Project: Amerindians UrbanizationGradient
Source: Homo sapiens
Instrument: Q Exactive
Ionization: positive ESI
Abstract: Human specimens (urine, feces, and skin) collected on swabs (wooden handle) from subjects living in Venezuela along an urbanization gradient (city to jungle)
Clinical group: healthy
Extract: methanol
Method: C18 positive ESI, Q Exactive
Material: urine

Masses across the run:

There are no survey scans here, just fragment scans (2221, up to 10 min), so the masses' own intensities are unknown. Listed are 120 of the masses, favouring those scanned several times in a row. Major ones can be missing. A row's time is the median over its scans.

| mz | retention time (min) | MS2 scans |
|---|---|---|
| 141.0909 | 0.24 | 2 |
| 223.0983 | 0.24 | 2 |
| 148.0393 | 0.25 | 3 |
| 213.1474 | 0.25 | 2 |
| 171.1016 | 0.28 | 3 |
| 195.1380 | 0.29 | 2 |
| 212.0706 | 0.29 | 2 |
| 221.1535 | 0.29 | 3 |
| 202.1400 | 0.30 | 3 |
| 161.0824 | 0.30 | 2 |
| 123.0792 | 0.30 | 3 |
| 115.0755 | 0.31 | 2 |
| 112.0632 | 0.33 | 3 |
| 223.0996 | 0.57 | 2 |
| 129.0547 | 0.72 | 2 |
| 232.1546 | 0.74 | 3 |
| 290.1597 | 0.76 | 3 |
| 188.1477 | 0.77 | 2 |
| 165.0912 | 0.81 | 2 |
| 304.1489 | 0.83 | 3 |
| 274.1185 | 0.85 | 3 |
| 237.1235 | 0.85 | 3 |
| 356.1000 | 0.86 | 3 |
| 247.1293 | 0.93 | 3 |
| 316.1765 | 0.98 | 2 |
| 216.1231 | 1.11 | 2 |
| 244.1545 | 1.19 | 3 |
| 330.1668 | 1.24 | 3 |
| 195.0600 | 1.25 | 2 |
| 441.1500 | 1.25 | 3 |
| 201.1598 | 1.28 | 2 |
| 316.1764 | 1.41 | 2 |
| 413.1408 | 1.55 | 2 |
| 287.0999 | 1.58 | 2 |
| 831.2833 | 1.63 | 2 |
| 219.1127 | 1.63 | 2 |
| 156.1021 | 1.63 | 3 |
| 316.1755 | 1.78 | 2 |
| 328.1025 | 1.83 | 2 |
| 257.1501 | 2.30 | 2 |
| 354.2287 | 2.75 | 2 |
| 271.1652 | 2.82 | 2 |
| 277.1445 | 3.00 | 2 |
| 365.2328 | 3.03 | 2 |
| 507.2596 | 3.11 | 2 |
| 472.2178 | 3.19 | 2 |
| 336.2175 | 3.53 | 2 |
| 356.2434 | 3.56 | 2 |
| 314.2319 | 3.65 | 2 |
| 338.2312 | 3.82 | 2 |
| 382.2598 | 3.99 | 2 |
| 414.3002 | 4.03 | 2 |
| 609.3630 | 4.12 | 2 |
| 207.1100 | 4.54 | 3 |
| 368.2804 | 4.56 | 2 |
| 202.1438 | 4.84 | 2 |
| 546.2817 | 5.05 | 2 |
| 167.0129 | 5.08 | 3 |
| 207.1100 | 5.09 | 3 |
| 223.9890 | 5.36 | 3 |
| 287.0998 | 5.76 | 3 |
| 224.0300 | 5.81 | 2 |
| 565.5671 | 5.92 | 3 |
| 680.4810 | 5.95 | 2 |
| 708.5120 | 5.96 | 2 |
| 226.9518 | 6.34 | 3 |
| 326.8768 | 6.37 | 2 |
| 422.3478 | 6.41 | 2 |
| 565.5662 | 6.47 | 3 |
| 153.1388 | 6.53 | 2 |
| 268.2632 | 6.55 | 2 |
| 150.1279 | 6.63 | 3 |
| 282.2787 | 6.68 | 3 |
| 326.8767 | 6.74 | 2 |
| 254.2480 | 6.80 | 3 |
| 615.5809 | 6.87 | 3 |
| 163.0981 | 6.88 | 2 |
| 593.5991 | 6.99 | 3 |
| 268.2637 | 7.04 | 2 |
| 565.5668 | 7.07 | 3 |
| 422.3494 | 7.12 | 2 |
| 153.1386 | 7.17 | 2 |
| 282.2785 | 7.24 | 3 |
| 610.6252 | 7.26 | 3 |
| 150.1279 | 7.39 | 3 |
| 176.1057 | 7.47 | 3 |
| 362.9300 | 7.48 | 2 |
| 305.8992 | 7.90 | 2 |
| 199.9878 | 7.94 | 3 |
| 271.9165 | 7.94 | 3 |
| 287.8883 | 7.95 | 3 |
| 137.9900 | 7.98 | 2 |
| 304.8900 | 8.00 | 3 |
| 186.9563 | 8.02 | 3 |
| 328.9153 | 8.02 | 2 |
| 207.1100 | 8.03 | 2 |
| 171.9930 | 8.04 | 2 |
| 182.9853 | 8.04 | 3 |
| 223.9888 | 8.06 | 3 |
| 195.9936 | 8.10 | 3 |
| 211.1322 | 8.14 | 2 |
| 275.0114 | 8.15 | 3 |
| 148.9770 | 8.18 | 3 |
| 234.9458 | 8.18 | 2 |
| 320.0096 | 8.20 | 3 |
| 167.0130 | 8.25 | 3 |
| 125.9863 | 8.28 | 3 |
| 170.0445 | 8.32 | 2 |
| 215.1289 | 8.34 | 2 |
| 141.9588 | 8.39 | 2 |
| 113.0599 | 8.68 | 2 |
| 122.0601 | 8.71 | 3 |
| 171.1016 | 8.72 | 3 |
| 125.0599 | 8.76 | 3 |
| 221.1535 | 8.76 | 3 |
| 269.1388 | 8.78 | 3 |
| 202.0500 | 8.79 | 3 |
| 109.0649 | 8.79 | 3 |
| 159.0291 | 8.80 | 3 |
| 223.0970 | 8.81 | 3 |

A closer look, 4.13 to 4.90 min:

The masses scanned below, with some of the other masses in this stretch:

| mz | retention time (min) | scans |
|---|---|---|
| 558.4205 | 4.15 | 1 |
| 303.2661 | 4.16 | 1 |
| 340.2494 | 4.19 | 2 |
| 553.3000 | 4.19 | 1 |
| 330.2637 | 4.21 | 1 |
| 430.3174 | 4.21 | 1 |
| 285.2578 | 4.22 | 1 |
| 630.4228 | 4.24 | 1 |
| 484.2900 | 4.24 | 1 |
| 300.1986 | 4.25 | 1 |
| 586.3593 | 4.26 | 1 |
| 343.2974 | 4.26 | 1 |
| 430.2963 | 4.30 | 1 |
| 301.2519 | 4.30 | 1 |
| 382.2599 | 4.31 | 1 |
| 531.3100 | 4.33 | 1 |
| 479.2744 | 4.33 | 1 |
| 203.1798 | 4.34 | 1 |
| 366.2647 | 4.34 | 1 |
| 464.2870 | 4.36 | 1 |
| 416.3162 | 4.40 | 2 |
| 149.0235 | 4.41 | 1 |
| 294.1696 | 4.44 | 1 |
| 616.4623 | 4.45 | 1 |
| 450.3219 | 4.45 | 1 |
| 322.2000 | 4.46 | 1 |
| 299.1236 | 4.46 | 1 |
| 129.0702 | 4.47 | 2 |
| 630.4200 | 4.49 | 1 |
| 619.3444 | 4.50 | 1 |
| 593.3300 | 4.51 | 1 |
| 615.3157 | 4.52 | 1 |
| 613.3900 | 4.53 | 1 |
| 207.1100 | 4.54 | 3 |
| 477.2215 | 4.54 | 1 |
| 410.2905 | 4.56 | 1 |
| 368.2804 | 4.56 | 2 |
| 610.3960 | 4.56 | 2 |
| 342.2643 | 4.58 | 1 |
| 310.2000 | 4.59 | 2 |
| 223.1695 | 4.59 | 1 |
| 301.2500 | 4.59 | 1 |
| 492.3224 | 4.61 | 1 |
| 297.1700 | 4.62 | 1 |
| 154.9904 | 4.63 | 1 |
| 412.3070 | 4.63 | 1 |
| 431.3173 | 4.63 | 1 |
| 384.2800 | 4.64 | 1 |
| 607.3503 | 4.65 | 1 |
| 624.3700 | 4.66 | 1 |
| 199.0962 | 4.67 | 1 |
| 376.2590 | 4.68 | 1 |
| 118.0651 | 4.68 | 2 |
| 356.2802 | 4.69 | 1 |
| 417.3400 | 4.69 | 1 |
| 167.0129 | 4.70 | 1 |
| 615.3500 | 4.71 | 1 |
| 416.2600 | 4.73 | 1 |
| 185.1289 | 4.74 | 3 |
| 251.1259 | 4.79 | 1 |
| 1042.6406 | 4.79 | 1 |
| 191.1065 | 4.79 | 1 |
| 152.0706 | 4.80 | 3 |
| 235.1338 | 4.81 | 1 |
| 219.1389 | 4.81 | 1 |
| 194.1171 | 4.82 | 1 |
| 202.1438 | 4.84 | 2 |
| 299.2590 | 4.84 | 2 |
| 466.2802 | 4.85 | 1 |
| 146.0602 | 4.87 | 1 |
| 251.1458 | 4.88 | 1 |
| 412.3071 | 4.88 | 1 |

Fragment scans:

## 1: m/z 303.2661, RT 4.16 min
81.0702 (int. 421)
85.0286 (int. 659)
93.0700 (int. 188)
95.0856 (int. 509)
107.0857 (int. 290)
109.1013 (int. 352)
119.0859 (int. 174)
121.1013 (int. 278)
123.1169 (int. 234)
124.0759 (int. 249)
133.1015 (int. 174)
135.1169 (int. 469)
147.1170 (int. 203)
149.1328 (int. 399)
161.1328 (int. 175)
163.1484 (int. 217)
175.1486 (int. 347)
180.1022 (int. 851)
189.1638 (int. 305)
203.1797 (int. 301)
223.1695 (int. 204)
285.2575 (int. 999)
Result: Small ions: 123.1169 C9H15+, 109.1013 C8H13+, 95.0856 C7H11+, 93.0700 C7H9+, 85.0286 C4H5O2+, 81.0702 C6H9+. No formula scored well. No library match.

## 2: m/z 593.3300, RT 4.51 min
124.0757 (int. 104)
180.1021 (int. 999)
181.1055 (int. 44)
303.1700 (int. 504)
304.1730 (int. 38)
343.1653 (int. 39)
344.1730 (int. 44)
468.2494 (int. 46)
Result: Likely Urobilinogen, CCC1=C(C)C(Cc2[nH]c(Cc3[nH]c(CC4NC(=O)C(C)=C4CC)c(C)c3CCC(=O)O)c(CCC(=O)O)c2C)NC1=O (C33H44N4O6, [M+H]+). Estimated probability 0.70.
Possible structures for C33H44N4O6 [M+H]+ (probability):
0.70 Urobilinogen, CCC1=C(C)C(Cc2[nH]c(Cc3[nH]c(CC4NC(=O)C(C)=C4CC)c(C)c3CCC(=O)O)c(CCC(=O)O)c2C)NC1=O
0.06 CCC1=C(C)C(Cc2[nH]c(Cc3[nH]c(CC4NC(=O)C(CC)=C4C)c(C)c3CCC(=O)O)c(CCC(=O)O)c2C)NC1=O
0.24 something else
Peak assignments:
m/z 468.2494 C26H34N3O5+
m/z 303.1700 C17H23N2O3+
m/z 180.1021 C10H14NO2+
m/z 124.0757 C7H10NO+

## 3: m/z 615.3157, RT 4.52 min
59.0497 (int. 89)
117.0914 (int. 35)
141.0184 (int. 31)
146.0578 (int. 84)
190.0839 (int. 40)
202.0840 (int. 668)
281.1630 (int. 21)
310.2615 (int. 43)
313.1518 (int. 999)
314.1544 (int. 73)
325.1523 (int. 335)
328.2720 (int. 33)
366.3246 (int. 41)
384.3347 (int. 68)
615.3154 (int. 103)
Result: Likely Urobilinogen, CCC1=C(C)C(Cc2[nH]c(Cc3[nH]c(CC4NC(=O)C(C)=C4CC)c(C)c3CCC(=O)O)c(CCC(=O)O)c2C)NC1=O (C33H44N4O6, [M+Na]+). Estimated probability 0.72.
Possible structures for C33H44N4O6 [M+Na]+ (probability):
0.72 Urobilinogen, CCC1=C(C)C(Cc2[nH]c(Cc3[nH]c(CC4NC(=O)C(C)=C4CC)c(C)c3CCC(=O)O)c(CCC(=O)O)c2C)NC1=O
0.08 CCC1=C(C)C(Cc2[nH]c(Cc3[nH]c(CC4NC(=O)C(CC)=C4C)c(C)c3CCC(=O)O)c(CCC(=O)O)c2C)NC1=O
0.20 something else
Peak assignments:
m/z 615.3154 precursor
m/z 202.0840 C10H13NNaO2+
m/z 146.0578 C7H9NNaO+
m/z 59.0497 C3H7O+

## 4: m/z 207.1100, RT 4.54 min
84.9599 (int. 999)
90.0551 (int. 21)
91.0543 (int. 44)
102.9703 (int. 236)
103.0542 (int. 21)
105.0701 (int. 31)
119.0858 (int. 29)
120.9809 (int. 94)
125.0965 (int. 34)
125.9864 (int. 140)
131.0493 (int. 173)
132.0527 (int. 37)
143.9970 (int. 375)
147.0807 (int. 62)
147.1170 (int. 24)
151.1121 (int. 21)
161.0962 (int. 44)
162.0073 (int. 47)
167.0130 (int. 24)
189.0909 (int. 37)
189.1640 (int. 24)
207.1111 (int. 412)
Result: Tentative composition C9H16N2NaO2+. Another ion of the same compound would help confirm this. Some main peaks are unassigned, so the spectrum may be mixed.

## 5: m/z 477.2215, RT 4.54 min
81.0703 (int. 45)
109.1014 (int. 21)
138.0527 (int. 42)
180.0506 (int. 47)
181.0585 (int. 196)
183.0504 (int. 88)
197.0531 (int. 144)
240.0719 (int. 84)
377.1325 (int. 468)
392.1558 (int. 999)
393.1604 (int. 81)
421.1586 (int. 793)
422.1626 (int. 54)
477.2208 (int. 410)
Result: Losses from the precursor: C4H8 to 421.1586. Tentative formulas, best first: C22H34N2NaO8+ 0.16. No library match.

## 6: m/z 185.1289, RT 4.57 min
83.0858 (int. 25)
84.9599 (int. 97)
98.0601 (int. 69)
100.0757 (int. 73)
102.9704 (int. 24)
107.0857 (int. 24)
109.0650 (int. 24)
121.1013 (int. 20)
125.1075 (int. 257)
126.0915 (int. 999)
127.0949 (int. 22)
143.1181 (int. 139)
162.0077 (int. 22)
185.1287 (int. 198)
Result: Ion C9H17N2O2+, likely [M+H]+ of C9H16N2O2; structure open. Estimated probability 0.88.
Possible structures for C9H16N2O2 [M+H]+ (probability):
0.43 N-[3-(2-oxopyrrolidin-1-yl)propyl]acetamide, CC(=O)NCCCN1CCCC1=O
0.57 something else
Peak assignments:
m/z 185.1287 precursor
m/z 143.1181 C7H15N2O+ loss of C2H2O
m/z 126.0915 C7H12NO+ loss of C2H5NO
m/z 125.1075 C7H13N2+ loss of C2H4O2
m/z 100.0757 C5H10NO+ loss of C4H7NO
m/z 98.0601 C5H8NO+ loss of C4H9NO

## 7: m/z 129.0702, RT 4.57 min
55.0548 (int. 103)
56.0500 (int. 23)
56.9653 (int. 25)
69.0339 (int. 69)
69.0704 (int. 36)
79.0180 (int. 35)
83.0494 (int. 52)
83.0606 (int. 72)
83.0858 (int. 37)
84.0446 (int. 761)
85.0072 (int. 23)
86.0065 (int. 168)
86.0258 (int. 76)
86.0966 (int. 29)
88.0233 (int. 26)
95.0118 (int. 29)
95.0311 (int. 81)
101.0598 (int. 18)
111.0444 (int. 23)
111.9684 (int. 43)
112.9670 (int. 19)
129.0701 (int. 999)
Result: Tentative composition C10H9+.

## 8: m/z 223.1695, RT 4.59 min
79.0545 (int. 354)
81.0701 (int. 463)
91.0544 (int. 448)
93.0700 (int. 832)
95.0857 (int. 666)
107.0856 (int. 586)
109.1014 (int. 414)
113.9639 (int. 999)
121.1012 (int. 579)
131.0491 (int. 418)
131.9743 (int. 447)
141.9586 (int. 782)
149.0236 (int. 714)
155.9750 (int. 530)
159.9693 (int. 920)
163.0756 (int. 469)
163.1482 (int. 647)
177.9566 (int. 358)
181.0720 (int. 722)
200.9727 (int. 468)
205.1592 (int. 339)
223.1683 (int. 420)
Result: The ion is C14H23O2+.

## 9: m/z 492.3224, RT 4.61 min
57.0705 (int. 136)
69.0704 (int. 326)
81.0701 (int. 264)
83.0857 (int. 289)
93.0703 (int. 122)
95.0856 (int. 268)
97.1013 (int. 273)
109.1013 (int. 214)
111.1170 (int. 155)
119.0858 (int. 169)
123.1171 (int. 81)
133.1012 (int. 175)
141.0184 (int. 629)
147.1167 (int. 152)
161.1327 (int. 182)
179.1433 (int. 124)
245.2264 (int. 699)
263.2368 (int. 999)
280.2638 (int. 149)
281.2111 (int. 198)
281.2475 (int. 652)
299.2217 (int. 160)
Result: Small ions: 161.1327 C12H17+, 147.1167 C11H15+, 133.1012 C10H13+, 123.1171 C9H15+, 119.0858 C9H11+, 111.1170 C8H15+, 109.1013 C8H13+, 97.1013 C7H13+, 95.0856 C7H11+, 93.0703 C7H9+, 83.0857 C6H11+, 81.0701 C6H9+, 69.0704 C5H9+, 57.0705 C4H9+. Tentative formulas, best first: C30H42N3O3+ 0.29. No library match.

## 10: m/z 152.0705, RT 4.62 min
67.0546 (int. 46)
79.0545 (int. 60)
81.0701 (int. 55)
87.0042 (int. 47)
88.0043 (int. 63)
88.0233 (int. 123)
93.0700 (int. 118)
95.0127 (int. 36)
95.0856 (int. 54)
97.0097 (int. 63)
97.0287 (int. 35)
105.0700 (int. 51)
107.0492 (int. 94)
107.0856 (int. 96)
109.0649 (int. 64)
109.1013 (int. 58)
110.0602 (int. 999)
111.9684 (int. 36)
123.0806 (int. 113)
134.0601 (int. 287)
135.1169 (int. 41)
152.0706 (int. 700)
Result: Ion C8H10NO2+, likely [M+H]+ of C8H9NO2; structure open. Estimated probability 0.81.
Possible structures for C8H9NO2 [M+H]+ (probability):
0.24 Acetaminophen, CC(=O)Nc1ccc(O)cc1
0.13 3-Acetamidophenol, CC(=O)Nc1cccc(O)c1
0.03 N-(6-oxocyclohexa-1,4-dien-1-yl)acetamide, CC(=O)NC1=CCC=CC1=O
0.60 something else
Peak assignments:
m/z 152.0706 precursor
m/z 134.0601 C8H8NO+ loss of H2O
m/z 110.0602 C6H8NO+ loss of C2H2O
m/z 109.0649 C7H9O+ loss of HNCO
m/z 107.0492 C7H7O+ loss of CH3NO
m/z 93.0700 C7H9+ loss of CHNO2
m/z 81.0701 C6H9+ loss of C2HNO2
m/z 79.0545 C6H7+ loss of C2H3NO2
m/z 67.0546 C5H7+ loss of C3H3NO2

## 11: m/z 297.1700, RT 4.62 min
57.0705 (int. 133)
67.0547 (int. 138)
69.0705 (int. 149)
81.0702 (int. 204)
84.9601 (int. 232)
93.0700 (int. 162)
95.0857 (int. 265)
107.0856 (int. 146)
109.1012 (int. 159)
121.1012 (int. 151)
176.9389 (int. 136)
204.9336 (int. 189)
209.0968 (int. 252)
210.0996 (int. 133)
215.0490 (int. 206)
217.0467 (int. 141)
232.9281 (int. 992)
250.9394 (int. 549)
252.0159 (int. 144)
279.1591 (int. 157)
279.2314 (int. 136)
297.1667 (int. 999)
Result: Losses from the precursor: H2O to 279.1591. Small ions: 121.1012 C9H13+, 109.1012 C8H13+, 107.0856 C8H11+, 95.0857 C7H11+, 93.0700 C7H9+, 81.0702 C6H9+, 69.0705 C5H9+, 67.0547 C5H7+, 57.0705 C4H9+. No formula scored well. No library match.

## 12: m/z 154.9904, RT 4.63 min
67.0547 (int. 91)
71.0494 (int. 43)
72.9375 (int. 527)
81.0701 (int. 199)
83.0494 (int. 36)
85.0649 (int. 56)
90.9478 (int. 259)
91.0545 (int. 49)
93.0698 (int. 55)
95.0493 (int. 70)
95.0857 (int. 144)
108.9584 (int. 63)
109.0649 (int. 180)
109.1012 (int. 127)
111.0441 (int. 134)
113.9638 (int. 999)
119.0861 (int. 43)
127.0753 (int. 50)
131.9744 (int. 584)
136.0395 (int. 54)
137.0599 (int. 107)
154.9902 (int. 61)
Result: Likely inorganic or metal-containing ion. Estimated probability 0.80.

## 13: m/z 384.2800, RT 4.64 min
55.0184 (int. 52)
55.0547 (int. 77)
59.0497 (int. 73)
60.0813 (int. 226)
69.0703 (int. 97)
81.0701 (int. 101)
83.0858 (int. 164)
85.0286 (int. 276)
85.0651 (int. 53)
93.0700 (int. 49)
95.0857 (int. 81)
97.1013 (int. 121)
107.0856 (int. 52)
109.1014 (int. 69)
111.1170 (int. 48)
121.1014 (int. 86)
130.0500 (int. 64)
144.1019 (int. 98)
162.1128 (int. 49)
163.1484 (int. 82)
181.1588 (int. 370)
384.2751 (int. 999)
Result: Small ions: 163.1484 C12H19+, 162.1128 C7H16NO3+, 130.0500 C5H8NO3+, 121.1014 C9H13+, 111.1170 C8H15+, 109.1014 C8H13+, 107.0856 C8H11+, 97.1013 C7H13+, 95.0857 C7H11+, 93.0700 C7H9+, 85.0651 C5H9O+, 85.0286 C4H5O2+, 83.0858 C6H11+, 81.0701 C6H9+, 69.0703 C5H9+, 60.0813 C3H10N+, 59.0497 C3H7O+, 55.0547 C4H7+, 55.0184 C3H3O+. Often a marker: 85.0286 (the acylcarnitine marker); isomers are possible. No formula scored well. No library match.

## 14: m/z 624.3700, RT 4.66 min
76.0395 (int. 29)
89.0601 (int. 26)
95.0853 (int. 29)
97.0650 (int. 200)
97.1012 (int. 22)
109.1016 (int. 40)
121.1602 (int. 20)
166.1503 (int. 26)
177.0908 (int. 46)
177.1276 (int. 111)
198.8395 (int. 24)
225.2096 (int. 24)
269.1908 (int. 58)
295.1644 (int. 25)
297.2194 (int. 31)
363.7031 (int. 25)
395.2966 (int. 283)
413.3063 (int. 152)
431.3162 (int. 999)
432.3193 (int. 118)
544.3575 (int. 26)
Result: Small ions: 97.0650 C6H9O+. Tentative formulas, best first: C28H54N3O12+ 0.16. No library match.

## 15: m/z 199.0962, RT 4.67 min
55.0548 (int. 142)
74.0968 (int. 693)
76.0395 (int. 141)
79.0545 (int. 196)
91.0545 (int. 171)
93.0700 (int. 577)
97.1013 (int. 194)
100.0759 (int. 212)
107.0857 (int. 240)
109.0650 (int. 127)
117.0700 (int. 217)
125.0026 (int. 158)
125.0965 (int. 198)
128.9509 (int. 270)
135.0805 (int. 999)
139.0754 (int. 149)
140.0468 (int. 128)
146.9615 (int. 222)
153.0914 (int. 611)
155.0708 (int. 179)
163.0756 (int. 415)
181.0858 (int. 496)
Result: Ion C10H15O4+, likely [M+H]+ of C10H14O4; structure open. Estimated probability 0.88.
Peak assignments:
m/z 181.0858 C10H13O3+ loss of H2O
m/z 163.0756 C10H11O2+ loss of 2 H2O
m/z 155.0708 C8H11O3+ loss of C2H4O
m/z 153.0914 C9H13O2+ loss of CH2O2
m/z 140.0468 C7H8O3+•
m/z 139.0754 C8H11O2+ loss of C2H4O2
m/z 135.0805 C9H11O+ loss of CH2O2 + H2O
m/z 125.0965 C8H13O+ loss of C2H2O3
m/z 117.0700 C9H9+
m/z 109.0650 C7H9O+ loss of C3H6O3
m/z 107.0857 C8H11+ loss of C2H4O4
m/z 97.1013 C7H13+
m/z 93.0700 C7H9+
m/z 91.0545 C7H7+
m/z 79.0545 C6H7+
m/z 55.0548 C4H7+

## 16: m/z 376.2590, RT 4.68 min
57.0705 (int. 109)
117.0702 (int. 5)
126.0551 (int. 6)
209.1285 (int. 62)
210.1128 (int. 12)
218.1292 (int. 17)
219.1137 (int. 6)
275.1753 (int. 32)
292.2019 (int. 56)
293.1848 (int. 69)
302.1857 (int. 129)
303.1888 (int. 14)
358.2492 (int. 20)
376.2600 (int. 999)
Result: Likely CC(C)(C)C(=O)Nc1cc(NC(=O)C(C)(C)C)cc(NC(=O)C(C)(C)C)c1 (C21H33N3O3, [M+H]+). Estimated probability 0.76. Likely class: Benzene and substituted derivatives.
Possible structures for C21H33N3O3 [M+H]+ (probability):
0.76 CC(C)(C)C(=O)Nc1cc(NC(=O)C(C)(C)C)cc(NC(=O)C(C)(C)C)c1
0.24 something else
Peak assignments:
m/z 376.2600 precursor
m/z 358.2492 C21H32N3O2+ loss of H2O
m/z 302.1857 C17H24N3O2+ loss of C4H10O
m/z 293.1848 C16H25N2O3+ loss of C5H9N
m/z 292.2019 C16H26N3O2+ (piece *Nc1cc(NC(=O)C(C)(C)C)cc(NC(=O)C(C)(C)C)c1)
m/z 275.1753 C16H23N2O2+ (piece *c1cc(NC(=O)C(C)(C)C)cc(NC(=O)C(C)(C)C)c1)
m/z 219.1137 C12H15N2O2+
m/z 218.1292 C12H16N3O+
m/z 210.1128 C11H16NO3+
m/z 209.1285 C11H17N2O2+
m/z 126.0551 C6H8NO2+
m/z 117.0702 C9H9+
m/z 57.0705 C4H9+ (piece *C(C)(C)C)

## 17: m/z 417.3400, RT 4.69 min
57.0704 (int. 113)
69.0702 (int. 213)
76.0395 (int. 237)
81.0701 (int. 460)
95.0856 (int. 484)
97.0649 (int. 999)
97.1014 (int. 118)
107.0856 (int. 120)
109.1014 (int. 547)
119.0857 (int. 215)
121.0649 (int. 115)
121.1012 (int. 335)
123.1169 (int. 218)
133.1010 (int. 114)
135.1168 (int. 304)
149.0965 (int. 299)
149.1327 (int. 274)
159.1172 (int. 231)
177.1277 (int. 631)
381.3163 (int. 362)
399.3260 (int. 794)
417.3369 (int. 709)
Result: Small ions: 159.1172 C12H15+, 149.1327 C11H17+, 149.0965 C10H13O+, 135.1168 C10H15+, 133.1010 C10H13+, 123.1169 C9H15+, 121.1012 C9H13+, 121.0649 C8H9O+, 119.0857 C9H11+, 109.1014 C8H13+, 107.0856 C8H11+, 97.1014 C7H13+, 97.0649 C6H9O+, 95.0856 C7H11+, 81.0701 C6H9+, 76.0395 C2H6NO2+, 69.0702 C5H9+, 57.0704 C4H9+. No formula scored well. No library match.

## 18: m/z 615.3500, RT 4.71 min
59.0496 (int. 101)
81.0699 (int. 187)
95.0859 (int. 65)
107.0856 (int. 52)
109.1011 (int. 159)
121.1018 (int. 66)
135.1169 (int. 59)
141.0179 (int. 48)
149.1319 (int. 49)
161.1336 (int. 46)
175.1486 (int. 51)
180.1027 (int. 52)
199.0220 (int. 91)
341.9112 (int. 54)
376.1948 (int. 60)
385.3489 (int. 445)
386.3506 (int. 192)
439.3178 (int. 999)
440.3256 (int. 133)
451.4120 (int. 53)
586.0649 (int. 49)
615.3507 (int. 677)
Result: [M+Na]+ of C33H52O9; a weak lead is C=C1CCC(O)CC1=CC=C1CCCC2(C)C1CCC2C(C)CCC(OC1OC(C(=O)O)C(O)C(O)C1O)C(C)(C)O or something close to it. Estimated probability 0.50.
Possible structures for C33H52O9 [M+Na]+ (probability):
0.34 C=C1CCC(O)CC1=CC=C1CCCC2(C)C1CCC2C(C)CCC(OC1OC(C(=O)O)C(O)C(O)C1O)C(C)(C)O
0.66 something else
Peak assignments:
m/z 615.3507 precursor
m/z 440.3256 C27H45NaO3+•
m/z 439.3178 C27H44NaO3+
m/z 199.0220 C6H8NaO6+
m/z 175.1486 C13H19+
m/z 161.1336 C12H17+
m/z 149.1319 C11H17+
m/z 141.0179 C6H5O4+
m/z 135.1169 C10H15+
m/z 121.1018 C9H13+
m/z 109.1011 C8H13+
m/z 107.0856 C8H11+
m/z 95.0859 C7H11+
m/z 81.0699 C6H9+
m/z 59.0496 C3H7O+

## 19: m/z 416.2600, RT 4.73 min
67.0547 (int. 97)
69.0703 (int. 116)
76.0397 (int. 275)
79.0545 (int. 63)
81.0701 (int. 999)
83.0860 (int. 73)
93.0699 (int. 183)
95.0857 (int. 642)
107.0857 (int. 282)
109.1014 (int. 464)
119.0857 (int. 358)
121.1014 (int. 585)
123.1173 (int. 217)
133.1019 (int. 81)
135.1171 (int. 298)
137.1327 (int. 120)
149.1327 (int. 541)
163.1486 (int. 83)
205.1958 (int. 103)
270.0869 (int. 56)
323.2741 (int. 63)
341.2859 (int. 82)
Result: Small ions: 163.1486 C12H19+, 149.1327 C11H17+, 137.1327 C10H17+, 135.1171 C10H15+, 133.1019 C10H13+, 123.1173 C9H15+, 121.1014 C9H13+, 119.0857 C9H11+, 109.1014 C8H13+, 107.0857 C8H11+, 95.0857 C7H11+, 93.0699 C7H9+, 83.0860 C6H11+, 81.0701 C6H9+, 79.0545 C6H7+, 76.0397 C2H6NO2+, 69.0703 C5H9+, 67.0547 C5H7+. Tentative formulas, best first: C25H38NO2S+ 0.39; C28H34NO2+ 0.17. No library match.

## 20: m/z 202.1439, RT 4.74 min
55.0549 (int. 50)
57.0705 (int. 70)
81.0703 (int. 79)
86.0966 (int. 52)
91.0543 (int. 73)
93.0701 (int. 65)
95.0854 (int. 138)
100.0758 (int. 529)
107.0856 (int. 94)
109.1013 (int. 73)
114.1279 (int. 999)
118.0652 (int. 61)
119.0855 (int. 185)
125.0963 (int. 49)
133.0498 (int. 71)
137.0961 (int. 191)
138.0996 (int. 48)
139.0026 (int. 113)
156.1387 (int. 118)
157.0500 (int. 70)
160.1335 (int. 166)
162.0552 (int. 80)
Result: [M+H]+ of C10H19NO3; a weak lead is N-Acetylaminooctanoic acid, CCCCCCC(NC(C)=O)C(=O)O or something close to it. Estimated probability 0.50.
Possible structures for C10H19NO3 [M+H]+ (probability):
0.27 N-Acetylaminooctanoic acid, CCCCCCC(NC(C)=O)C(=O)O
0.73 something else
Peak assignments:
m/z 160.1335 C8H18NO2+ loss of C2H2O
m/z 156.1387 C9H18NO+ loss of CH2O2
m/z 137.0961 C9H13O+
m/z 125.0963 C8H13O+ loss of C2H7NO2
m/z 119.0855 C9H11+
m/z 118.0652 C8H8N+
m/z 114.1279 C7H16N+ loss of C3H4O3
m/z 109.1013 C8H13+ loss of C2H7NO3
m/z 107.0856 C8H11+
m/z 100.0758 C5H10NO+
m/z 95.0854 C7H11+
m/z 93.0701 C7H9+
m/z 91.0543 C7H7+
m/z 86.0966 C5H12N+
m/z 81.0703 C6H9+
m/z 57.0705 C4H9+
m/z 55.0549 C4H7+

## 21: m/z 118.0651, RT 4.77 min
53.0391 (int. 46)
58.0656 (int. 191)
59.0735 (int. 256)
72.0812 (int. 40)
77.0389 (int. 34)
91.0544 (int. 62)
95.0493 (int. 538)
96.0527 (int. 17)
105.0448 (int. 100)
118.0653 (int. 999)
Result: The ion is C8H8N+.

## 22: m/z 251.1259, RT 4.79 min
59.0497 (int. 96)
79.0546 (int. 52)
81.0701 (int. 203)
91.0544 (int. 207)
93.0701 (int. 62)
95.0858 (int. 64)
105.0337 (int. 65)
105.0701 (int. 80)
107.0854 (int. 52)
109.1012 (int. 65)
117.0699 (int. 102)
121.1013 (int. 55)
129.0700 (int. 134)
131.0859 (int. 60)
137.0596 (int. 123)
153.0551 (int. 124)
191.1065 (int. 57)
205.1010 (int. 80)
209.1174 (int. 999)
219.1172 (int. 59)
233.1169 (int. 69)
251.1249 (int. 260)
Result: Tentatively the lipid FA 12:2;O2 (C12H20O4, [M+Na]+). Another ion of the same compound would help confirm this. Estimated probability 0.63.
Peak assignments:
m/z 251.1249 precursor
m/z 209.1174 C12H17O3+
m/z 191.1065 C12H15O2+
m/z 153.0551 C8H9O3+
m/z 137.0596 C8H9O2+
m/z 131.0859 C10H11+
m/z 129.0700 C10H9+
m/z 121.1013 C9H13+
m/z 117.0699 C9H9+
m/z 109.1012 C8H13+
m/z 107.0854 C8H11+
m/z 105.0701 C8H9+
m/z 105.0337 C7H5O+
m/z 95.0858 C7H11+
m/z 93.0701 C7H9+
m/z 91.0544 C7H7+
m/z 81.0701 C6H9+
m/z 79.0546 C6H7+
m/z 59.0497 C3H7O+

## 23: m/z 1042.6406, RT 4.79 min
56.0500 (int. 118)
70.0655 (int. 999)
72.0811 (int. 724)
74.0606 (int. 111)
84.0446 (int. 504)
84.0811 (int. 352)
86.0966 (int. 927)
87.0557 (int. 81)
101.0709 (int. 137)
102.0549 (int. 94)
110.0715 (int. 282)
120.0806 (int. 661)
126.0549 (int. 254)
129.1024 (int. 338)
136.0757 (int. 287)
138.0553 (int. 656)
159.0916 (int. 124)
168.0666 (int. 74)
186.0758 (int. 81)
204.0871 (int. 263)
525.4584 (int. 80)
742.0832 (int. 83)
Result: Small ions: 159.0916 C10H11N2+, 138.0553 C7H8NO2+, 129.1024 C6H13N2O+, 120.0806 C8H10N+, 102.0549 C4H8NO2+, 101.0709 C4H9N2O+, 87.0557 C3H7N2O+, 86.0966 C5H12N+, 84.0811 C5H10N+, 84.0446 C4H6NO+, 74.0606 C3H8NO+, 72.0811 C4H10N+, 70.0655 C4H8N+, 56.0500 C3H6N+. Often a marker: 120.0806 (phenylalanine immonium), 86.0966 (leucine or isoleucine immonium), 84.0811 (lysine or pipecolate immonium); isomers are possible. No formula scored well. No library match.

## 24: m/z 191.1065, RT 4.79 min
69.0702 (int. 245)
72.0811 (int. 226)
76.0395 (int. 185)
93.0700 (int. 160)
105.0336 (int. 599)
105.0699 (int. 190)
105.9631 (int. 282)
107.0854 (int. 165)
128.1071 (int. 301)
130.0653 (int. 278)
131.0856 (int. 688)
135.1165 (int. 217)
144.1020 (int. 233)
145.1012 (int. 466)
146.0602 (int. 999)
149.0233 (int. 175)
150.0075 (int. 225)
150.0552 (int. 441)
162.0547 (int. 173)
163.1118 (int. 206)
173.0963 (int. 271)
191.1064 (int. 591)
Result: The ion is C12H15O2+. A better scan would help confirm this. Estimated probability 0.98.
Peak assignments:
m/z 191.1064 precursor
m/z 173.0963 C12H13O+ loss of H2O
m/z 163.1118 C11H15O+ loss of CO
m/z 145.1012 C11H13+ loss of CH2O2
m/z 135.1165 C10H15+ loss of C2O2
m/z 131.0856 C10H11+ loss of C2H4O2
m/z 107.0854 C8H11+ loss of C4H4O2
m/z 105.0699 C8H9+ loss of C4H6O2
m/z 105.0336 C7H5O+ loss of C5H10O
m/z 93.0700 C7H9+ loss of C5H6O2
m/z 69.0702 C5H9+

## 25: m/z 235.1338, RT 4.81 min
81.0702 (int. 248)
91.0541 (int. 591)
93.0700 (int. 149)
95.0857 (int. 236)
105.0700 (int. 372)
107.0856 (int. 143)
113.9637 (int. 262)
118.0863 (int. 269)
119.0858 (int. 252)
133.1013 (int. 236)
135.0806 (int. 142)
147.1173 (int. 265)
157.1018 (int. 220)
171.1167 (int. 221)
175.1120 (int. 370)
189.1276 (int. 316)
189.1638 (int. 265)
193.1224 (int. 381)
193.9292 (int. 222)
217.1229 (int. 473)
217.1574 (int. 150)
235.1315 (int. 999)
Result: Losses from the precursor: H2O to 217.1229, C2H2O to 193.1224, CH2O2 to 189.1276, C2H4O2 to 175.1120. Small ions: 171.1167 C13H15+, 157.1018 C12H13+, 147.1173 C11H15+, 135.0806 C9H11O+, 133.1013 C10H13+, 119.0858 C9H11+, 107.0856 C8H11+, 105.0700 C8H9+, 95.0857 C7H11+, 93.0700 C7H9+, 91.0541 C7H7+, 81.0702 C6H9+. Often a marker: 91.0541 (benzyl or tropylium); isomers are possible. No formula scored well. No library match.

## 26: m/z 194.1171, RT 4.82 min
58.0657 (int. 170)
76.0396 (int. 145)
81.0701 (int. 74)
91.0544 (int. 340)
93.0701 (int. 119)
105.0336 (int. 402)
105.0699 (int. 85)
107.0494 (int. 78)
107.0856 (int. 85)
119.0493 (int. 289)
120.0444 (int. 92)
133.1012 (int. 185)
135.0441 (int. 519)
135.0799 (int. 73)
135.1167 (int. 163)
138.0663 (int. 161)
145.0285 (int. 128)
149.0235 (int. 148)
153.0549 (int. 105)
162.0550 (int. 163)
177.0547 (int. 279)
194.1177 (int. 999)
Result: Tentative composition C11H16NO2+. Estimated probability 0.57.
Peak assignments:
m/z 194.1177 precursor
m/z 135.1167 C10H15+ loss of CHNO2
m/z 135.0799 C9H11O+ loss of C2H5NO
m/z 135.0441 C8H7O2+ loss of C3H9N
m/z 133.1012 C10H13+ loss of CH3NO2
m/z 120.0444 C7H6NO+ loss of C4H10O
m/z 119.0493 C8H7O+ loss of C3H9NO
m/z 107.0856 C8H11+ loss of C3H5NO2
m/z 107.0494 C7H7O+ loss of C4H9NO
m/z 105.0699 C8H9+ loss of C3H7NO2
m/z 105.0336 C7H5O+ loss of C4H11NO
m/z 93.0701 C7H9+
m/z 91.0544 C7H7+
m/z 81.0701 C6H9+
m/z 76.0396 C2H6NO2+
m/z 58.0657 C3H8N+

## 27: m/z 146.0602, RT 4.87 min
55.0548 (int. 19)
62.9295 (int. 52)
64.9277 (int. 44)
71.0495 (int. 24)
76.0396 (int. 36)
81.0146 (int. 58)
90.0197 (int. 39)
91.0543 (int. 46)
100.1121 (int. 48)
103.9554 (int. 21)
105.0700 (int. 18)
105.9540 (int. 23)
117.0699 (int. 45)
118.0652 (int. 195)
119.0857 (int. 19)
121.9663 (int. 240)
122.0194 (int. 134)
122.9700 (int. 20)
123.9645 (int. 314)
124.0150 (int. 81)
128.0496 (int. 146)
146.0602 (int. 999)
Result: Tentative composition C9H8NO+.

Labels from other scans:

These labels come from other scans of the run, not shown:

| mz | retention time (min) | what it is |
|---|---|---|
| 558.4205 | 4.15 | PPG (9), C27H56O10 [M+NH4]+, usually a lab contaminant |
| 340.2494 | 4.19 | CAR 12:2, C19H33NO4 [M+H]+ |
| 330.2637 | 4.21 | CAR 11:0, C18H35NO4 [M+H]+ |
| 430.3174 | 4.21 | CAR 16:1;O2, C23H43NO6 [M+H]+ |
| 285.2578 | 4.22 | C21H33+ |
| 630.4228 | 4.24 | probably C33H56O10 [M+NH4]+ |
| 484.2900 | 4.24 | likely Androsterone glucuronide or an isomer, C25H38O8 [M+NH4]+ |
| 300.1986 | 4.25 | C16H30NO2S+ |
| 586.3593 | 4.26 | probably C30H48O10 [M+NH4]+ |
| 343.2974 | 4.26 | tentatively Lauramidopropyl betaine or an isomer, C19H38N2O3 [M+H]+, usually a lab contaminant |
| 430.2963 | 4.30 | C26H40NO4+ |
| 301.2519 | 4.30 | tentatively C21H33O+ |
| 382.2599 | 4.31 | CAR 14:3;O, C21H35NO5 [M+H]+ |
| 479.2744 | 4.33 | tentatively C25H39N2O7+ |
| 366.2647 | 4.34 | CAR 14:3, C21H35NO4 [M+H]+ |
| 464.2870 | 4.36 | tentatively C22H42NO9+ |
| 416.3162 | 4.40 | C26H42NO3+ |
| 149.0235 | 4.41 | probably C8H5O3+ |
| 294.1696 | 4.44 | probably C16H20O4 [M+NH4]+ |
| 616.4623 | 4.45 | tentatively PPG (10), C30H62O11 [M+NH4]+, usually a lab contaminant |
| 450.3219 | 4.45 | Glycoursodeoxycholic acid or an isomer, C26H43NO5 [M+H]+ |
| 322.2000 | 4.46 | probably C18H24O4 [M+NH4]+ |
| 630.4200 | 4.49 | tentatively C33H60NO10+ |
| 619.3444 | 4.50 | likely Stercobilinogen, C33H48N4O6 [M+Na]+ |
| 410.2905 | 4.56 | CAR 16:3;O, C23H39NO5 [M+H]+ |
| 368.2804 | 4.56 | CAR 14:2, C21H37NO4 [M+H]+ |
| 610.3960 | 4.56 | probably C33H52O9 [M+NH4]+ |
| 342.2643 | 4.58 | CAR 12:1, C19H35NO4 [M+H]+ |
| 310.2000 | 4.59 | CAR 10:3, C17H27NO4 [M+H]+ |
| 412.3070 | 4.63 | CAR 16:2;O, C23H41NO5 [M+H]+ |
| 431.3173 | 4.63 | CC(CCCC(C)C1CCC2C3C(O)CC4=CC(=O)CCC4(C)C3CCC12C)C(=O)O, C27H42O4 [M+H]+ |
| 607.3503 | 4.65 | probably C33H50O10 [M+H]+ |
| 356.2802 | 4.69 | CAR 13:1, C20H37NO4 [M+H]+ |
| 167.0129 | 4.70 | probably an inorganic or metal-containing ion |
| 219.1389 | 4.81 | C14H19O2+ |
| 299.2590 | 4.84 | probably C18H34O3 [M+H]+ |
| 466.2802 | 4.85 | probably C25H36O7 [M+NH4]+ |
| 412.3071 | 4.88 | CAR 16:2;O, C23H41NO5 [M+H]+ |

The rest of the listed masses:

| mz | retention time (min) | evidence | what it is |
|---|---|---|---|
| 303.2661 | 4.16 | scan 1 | no label |
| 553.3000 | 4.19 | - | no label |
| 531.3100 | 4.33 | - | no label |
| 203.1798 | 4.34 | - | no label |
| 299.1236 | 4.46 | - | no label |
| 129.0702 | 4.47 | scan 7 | tentatively C10H9+ |
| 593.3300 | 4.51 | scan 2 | likely Urobilinogen, C33H44N4O6 [M+H]+ |
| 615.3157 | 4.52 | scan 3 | likely Urobilinogen, C33H44N4O6 [M+Na]+ |
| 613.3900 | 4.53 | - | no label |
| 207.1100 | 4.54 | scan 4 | tentatively C9H16N2NaO2+ (the spectrum may be mixed) |
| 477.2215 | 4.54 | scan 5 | no label |
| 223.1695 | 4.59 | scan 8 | probably C14H23O2+ |
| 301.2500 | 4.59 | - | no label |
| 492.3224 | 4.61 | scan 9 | no label |
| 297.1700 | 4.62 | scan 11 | no label |
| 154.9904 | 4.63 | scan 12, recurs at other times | probably an inorganic or metal-containing ion (perhaps background, or a peak's tail) |
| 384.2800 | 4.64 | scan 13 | no label |
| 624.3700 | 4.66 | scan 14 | no label |
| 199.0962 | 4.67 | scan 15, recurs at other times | probably C10H14O4 [M+H]+ (perhaps background, or a peak's tail) |
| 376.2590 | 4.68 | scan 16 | likely CC(C)(C)C(=O)Nc1cc(NC(=O)C(C)(C)C)cc(NC(=O)C(C)(C)C)c1, C21H33N3O3 [M+H]+, usually a lab contaminant |
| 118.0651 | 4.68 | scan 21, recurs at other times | probably C8H8N+ (perhaps background, or a peak's tail) |
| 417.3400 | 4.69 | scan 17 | no label |
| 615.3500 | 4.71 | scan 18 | tentatively C=C1CCC(O)CC1=CC=C1CCCC2(C)C1CCC2C(C)CCC(OC1OC(C(=O)O)C(O)C(O)C1O)C(C)(C)O or an isomer, C33H52O9 [M+Na]+ |
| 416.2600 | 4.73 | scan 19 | no label |
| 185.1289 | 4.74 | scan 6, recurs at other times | probably C9H16N2O2 [M+H]+ (perhaps background, or a peak's tail) |
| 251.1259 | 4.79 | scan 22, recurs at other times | tentatively FA 12:2;O2, C12H20O4 [M+Na]+ (perhaps background, or a peak's tail) |
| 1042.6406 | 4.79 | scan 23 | no label |
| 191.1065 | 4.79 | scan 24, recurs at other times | probably C12H15O2+ (perhaps background, or a peak's tail) |
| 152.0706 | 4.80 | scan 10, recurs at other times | probably C8H9NO2 [M+H]+ (perhaps background, or a peak's tail) |
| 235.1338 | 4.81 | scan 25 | no label |
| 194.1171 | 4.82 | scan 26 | tentatively C11H16NO2+ |
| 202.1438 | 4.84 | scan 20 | tentatively N-Acetylaminooctanoic acid or an isomer, C10H19NO3 [M+H]+ |
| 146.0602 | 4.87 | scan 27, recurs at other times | tentatively C9H8NO+ (perhaps background, or a peak's tail) |
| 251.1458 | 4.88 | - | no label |